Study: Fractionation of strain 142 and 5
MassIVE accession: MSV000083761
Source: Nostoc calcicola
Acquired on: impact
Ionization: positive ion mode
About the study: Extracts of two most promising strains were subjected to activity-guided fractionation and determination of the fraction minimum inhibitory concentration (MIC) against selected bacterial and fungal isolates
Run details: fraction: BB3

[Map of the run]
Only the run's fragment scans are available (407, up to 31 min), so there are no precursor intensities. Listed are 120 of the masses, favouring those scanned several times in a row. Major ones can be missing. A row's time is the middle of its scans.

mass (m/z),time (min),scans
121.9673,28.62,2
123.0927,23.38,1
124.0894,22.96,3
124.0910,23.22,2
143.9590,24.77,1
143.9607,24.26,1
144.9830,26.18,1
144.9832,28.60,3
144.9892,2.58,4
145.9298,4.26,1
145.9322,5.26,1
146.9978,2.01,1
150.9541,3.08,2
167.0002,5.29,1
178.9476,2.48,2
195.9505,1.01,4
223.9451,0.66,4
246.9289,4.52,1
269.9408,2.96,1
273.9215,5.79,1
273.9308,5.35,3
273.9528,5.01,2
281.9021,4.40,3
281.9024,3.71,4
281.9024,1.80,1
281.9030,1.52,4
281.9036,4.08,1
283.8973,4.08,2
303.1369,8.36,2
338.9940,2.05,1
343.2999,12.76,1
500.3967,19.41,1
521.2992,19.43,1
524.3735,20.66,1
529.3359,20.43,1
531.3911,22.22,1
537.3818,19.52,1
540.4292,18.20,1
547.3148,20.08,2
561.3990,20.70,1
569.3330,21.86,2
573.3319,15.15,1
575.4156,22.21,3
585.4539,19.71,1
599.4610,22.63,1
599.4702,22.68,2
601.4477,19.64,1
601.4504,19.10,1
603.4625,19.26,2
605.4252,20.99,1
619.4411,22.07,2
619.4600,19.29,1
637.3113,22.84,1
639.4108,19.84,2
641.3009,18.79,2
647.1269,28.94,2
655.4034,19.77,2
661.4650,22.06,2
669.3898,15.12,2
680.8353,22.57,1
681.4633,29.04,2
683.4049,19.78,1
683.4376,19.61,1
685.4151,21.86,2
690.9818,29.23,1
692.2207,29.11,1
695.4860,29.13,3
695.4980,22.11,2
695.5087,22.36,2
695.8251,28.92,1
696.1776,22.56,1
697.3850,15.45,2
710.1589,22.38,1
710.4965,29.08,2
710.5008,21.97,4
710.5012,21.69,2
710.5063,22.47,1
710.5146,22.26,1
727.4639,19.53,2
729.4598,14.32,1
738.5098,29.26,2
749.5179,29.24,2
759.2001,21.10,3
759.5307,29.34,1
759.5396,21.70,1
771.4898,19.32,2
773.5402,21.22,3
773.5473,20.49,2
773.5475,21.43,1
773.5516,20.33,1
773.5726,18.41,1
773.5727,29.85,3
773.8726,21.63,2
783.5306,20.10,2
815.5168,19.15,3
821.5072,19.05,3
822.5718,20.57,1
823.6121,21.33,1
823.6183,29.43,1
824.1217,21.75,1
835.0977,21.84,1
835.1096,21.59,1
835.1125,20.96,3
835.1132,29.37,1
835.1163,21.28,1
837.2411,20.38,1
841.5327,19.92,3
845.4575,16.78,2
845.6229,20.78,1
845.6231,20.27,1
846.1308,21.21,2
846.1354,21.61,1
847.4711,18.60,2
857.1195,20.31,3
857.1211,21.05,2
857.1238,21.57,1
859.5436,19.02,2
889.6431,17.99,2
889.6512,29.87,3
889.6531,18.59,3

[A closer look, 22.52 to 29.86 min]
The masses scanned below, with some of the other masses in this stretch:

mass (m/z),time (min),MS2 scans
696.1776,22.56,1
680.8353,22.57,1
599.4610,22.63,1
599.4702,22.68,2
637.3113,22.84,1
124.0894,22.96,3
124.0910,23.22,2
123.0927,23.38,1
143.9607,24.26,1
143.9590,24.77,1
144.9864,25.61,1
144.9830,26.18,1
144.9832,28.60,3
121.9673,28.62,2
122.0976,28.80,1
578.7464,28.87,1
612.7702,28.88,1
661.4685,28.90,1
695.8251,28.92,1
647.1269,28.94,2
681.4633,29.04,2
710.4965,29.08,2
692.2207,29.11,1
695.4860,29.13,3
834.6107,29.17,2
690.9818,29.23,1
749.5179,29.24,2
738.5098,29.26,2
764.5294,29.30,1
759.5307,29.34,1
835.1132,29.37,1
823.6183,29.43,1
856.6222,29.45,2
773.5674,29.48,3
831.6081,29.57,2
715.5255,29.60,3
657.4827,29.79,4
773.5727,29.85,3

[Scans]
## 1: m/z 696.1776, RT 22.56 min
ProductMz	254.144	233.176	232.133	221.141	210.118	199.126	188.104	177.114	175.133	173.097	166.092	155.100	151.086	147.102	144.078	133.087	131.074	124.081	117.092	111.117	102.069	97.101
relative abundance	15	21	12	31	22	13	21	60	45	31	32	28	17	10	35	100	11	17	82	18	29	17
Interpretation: Fragments with one fitting formula: 111.117 C8H15+, 97.101 C7H13+.

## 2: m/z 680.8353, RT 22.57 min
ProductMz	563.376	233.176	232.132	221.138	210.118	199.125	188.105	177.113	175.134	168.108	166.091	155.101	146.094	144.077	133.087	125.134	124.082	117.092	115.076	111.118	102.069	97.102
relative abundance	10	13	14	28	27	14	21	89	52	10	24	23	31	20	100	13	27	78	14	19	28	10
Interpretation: Fragments with one fitting formula: 125.134 C9H17+, 111.118 C8H15+, 97.102 C7H13+.

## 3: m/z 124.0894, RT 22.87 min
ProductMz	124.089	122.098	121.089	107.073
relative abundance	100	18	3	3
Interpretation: Best ion formula, uncertain: C6H10N3+.

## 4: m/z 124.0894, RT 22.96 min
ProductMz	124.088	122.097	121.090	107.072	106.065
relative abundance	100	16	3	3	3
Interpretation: Best ion formula, uncertain: C6H10N3+.

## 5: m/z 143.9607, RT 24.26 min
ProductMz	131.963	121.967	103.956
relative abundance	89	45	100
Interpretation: Reads as inorganic or metal-containing ion.

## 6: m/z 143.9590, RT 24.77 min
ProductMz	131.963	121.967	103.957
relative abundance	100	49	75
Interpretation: Reads as inorganic or metal-containing ion.

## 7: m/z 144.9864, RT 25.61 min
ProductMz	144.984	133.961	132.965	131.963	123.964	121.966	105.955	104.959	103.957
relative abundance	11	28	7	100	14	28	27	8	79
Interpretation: Reads as inorganic or metal-containing ion.

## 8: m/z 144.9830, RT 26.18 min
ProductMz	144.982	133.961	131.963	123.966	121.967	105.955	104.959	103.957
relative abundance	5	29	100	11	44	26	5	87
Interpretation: Reads as inorganic or metal-containing ion.

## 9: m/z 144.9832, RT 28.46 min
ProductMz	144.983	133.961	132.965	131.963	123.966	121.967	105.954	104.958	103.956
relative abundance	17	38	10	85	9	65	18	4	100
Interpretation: Reads as inorganic or metal-containing ion.

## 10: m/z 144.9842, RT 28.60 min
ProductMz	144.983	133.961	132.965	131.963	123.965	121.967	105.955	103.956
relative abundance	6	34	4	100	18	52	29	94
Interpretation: Reads as inorganic or metal-containing ion.

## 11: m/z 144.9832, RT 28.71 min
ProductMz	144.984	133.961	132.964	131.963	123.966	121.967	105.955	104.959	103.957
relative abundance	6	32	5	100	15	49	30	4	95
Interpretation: Reads as inorganic or metal-containing ion.

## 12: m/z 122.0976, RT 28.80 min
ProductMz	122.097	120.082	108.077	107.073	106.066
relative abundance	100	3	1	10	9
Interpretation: Tentatively N,N-Dimethylaniline, CN(C)c1ccccc1 or a related isomer (C8H11N, [M+H]+). Likely class: Pyridines and derivatives.
Peak assignments: m/z 122.097 C8H12N+ (precursor); m/z 106.066 C7H8N+ (loss of CH4)
Candidates for C8H11N [M+H]+, with the chance of each: N,N-Dimethylaniline, CN(C)c1ccccc1: 0.29; 2,4,6-Trimethylpyridine, Cc1cc(C)nc(C)c1: 0.05; none of these: 0.66

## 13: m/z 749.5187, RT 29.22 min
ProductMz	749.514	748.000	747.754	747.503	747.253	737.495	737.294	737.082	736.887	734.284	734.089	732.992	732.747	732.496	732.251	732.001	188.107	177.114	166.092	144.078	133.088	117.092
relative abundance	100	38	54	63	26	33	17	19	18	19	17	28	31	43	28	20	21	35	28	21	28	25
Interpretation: Losses from the precursor: NH3 to 732.496.

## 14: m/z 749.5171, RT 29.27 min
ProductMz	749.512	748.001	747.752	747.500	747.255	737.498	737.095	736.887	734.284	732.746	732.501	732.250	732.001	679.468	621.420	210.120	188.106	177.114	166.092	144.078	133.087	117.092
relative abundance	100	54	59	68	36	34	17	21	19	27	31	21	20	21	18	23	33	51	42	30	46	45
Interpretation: Unknown.

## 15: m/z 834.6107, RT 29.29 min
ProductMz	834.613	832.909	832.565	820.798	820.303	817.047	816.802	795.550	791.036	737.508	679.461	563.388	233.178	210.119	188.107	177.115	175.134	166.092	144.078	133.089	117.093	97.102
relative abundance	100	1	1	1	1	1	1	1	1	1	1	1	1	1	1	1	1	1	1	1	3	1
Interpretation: Fragments with one fitting formula: 97.102 C7H13+.

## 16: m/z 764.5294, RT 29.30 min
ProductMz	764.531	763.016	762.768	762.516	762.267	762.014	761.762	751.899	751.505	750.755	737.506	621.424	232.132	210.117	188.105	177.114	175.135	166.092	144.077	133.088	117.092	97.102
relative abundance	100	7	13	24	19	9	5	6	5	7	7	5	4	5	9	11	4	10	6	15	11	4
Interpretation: Fragments with one fitting formula: 97.102 C7H13+.

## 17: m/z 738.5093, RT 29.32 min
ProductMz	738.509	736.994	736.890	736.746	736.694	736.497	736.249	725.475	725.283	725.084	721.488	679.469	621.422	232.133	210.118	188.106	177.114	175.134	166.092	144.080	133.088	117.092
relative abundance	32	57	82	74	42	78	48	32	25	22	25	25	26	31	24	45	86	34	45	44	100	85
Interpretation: Losses from the precursor: NH3 to 721.488.

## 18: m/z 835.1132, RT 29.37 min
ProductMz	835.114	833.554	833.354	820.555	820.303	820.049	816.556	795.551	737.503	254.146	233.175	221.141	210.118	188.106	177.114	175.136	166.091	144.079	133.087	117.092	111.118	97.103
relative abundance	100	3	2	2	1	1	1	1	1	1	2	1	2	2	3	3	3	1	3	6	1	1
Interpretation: Fragments with one fitting formula: 111.118 C8H15+, 97.103 C7H13+.

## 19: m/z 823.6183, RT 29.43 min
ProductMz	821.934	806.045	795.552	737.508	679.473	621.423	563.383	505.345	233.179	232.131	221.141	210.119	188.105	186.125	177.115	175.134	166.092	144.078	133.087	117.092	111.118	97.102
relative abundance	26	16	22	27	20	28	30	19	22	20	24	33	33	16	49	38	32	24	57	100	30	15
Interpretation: Fragments with one fitting formula: 111.118 C8H15+, 97.102 C7H13+.

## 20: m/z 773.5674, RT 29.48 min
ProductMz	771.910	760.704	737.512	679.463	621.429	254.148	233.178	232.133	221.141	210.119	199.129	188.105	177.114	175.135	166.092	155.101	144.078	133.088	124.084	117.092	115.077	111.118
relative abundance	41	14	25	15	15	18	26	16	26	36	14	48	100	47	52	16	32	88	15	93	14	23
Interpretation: Likely formula C39H80O14 ([M+H]+, ion C39H81O14+). Likely class: Organooxygen compounds.
Peak assignments: m/z 117.092 C6H13O2+; m/z 115.077 C6H11O2+; m/z 111.118 C8H15+

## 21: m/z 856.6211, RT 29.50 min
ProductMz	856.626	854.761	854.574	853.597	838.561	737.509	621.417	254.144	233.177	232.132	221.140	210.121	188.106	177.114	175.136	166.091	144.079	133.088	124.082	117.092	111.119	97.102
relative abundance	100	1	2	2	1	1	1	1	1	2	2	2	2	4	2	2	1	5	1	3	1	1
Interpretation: Fragments with one fitting formula: 111.119 C8H15+, 97.102 C7H13+.

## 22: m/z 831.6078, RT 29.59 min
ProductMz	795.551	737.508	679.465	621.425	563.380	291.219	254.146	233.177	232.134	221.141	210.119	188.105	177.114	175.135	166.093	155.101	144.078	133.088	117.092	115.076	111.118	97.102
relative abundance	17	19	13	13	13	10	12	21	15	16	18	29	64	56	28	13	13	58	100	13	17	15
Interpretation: Likely formula C42H86O15 ([M+H]+, ion C42H87O15+). Likely class: Organooxygen compounds.
Peak assignments: m/z 291.219 C15H31O5+; m/z 117.092 C6H13O2+; m/z 115.076 C6H11O2+; m/z 111.118 C8H15+; m/z 97.102 C7H13+

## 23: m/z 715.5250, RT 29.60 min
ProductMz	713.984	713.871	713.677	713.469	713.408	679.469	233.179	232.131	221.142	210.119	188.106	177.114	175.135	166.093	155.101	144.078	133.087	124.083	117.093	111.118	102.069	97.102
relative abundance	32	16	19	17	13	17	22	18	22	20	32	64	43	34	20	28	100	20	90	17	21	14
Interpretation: Best ion formula, uncertain: C36H75O13+.
Peak assignments: m/z 117.093 C6H13O2+; m/z 111.118 C8H15+; m/z 97.102 C7H13+

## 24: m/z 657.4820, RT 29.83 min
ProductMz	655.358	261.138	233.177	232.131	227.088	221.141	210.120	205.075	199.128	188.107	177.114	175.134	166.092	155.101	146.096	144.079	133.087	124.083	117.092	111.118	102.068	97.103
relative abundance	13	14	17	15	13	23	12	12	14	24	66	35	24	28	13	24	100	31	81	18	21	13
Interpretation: Best ion formula, uncertain: C33H69O12+. This spectrum alone may not be enough to confirm it.
Peak assignments: m/z 117.092 C6H13O2+; m/z 111.118 C8H15+; m/z 97.103 C7H13+
Candidates for C33H68O12 [M+H]+, with the chance of each: PPG (11), CC(O)COC(C)COC(C)COC(C)COC(C)COC(C)COC(C)COC(C)COC(C)COC(C)COC(C)CO: 0.37; none of these: 0.63

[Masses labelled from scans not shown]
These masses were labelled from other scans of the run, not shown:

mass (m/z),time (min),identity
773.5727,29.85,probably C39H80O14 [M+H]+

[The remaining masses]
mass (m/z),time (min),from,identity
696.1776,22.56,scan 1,not assigned
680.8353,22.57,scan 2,not assigned
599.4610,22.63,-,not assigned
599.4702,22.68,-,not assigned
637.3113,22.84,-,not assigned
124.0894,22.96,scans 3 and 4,tentatively C6H10N3+
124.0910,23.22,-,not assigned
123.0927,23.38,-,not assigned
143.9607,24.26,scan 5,probably an inorganic or metal-containing ion
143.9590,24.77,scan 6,probably an inorganic or metal-containing ion
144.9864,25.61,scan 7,probably an inorganic or metal-containing ion
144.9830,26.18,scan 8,probably an inorganic or metal-containing ion
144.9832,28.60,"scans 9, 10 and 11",probably an inorganic or metal-containing ion
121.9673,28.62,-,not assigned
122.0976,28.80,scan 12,"tentatively N,N-Dimethylaniline or an isomer, C8H11N [M+H]+, usually a lab contaminant"
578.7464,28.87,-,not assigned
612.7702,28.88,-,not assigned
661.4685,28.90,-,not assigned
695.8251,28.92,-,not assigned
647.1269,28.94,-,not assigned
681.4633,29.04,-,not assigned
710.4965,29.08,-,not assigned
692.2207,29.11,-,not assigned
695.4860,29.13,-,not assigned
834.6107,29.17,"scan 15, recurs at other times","not assigned (perhaps background, or a peak's tail)"
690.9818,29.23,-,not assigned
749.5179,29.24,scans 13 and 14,not assigned
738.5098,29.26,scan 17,not assigned
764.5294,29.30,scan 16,not assigned
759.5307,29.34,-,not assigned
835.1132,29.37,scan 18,not assigned
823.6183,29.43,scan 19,not assigned
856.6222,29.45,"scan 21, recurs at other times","not assigned (perhaps background, or a peak's tail)"
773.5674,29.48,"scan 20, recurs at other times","probably C39H80O14 [M+H]+ (perhaps background, or a peak's tail)"
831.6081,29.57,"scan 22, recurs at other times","probably C42H86O15 [M+H]+ (perhaps background, or a peak's tail)"
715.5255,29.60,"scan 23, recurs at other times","tentatively C36H75O13+ (perhaps background, or a peak's tail)"
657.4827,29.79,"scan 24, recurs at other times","tentatively C33H69O12+ (perhaps background, or a peak's tail)"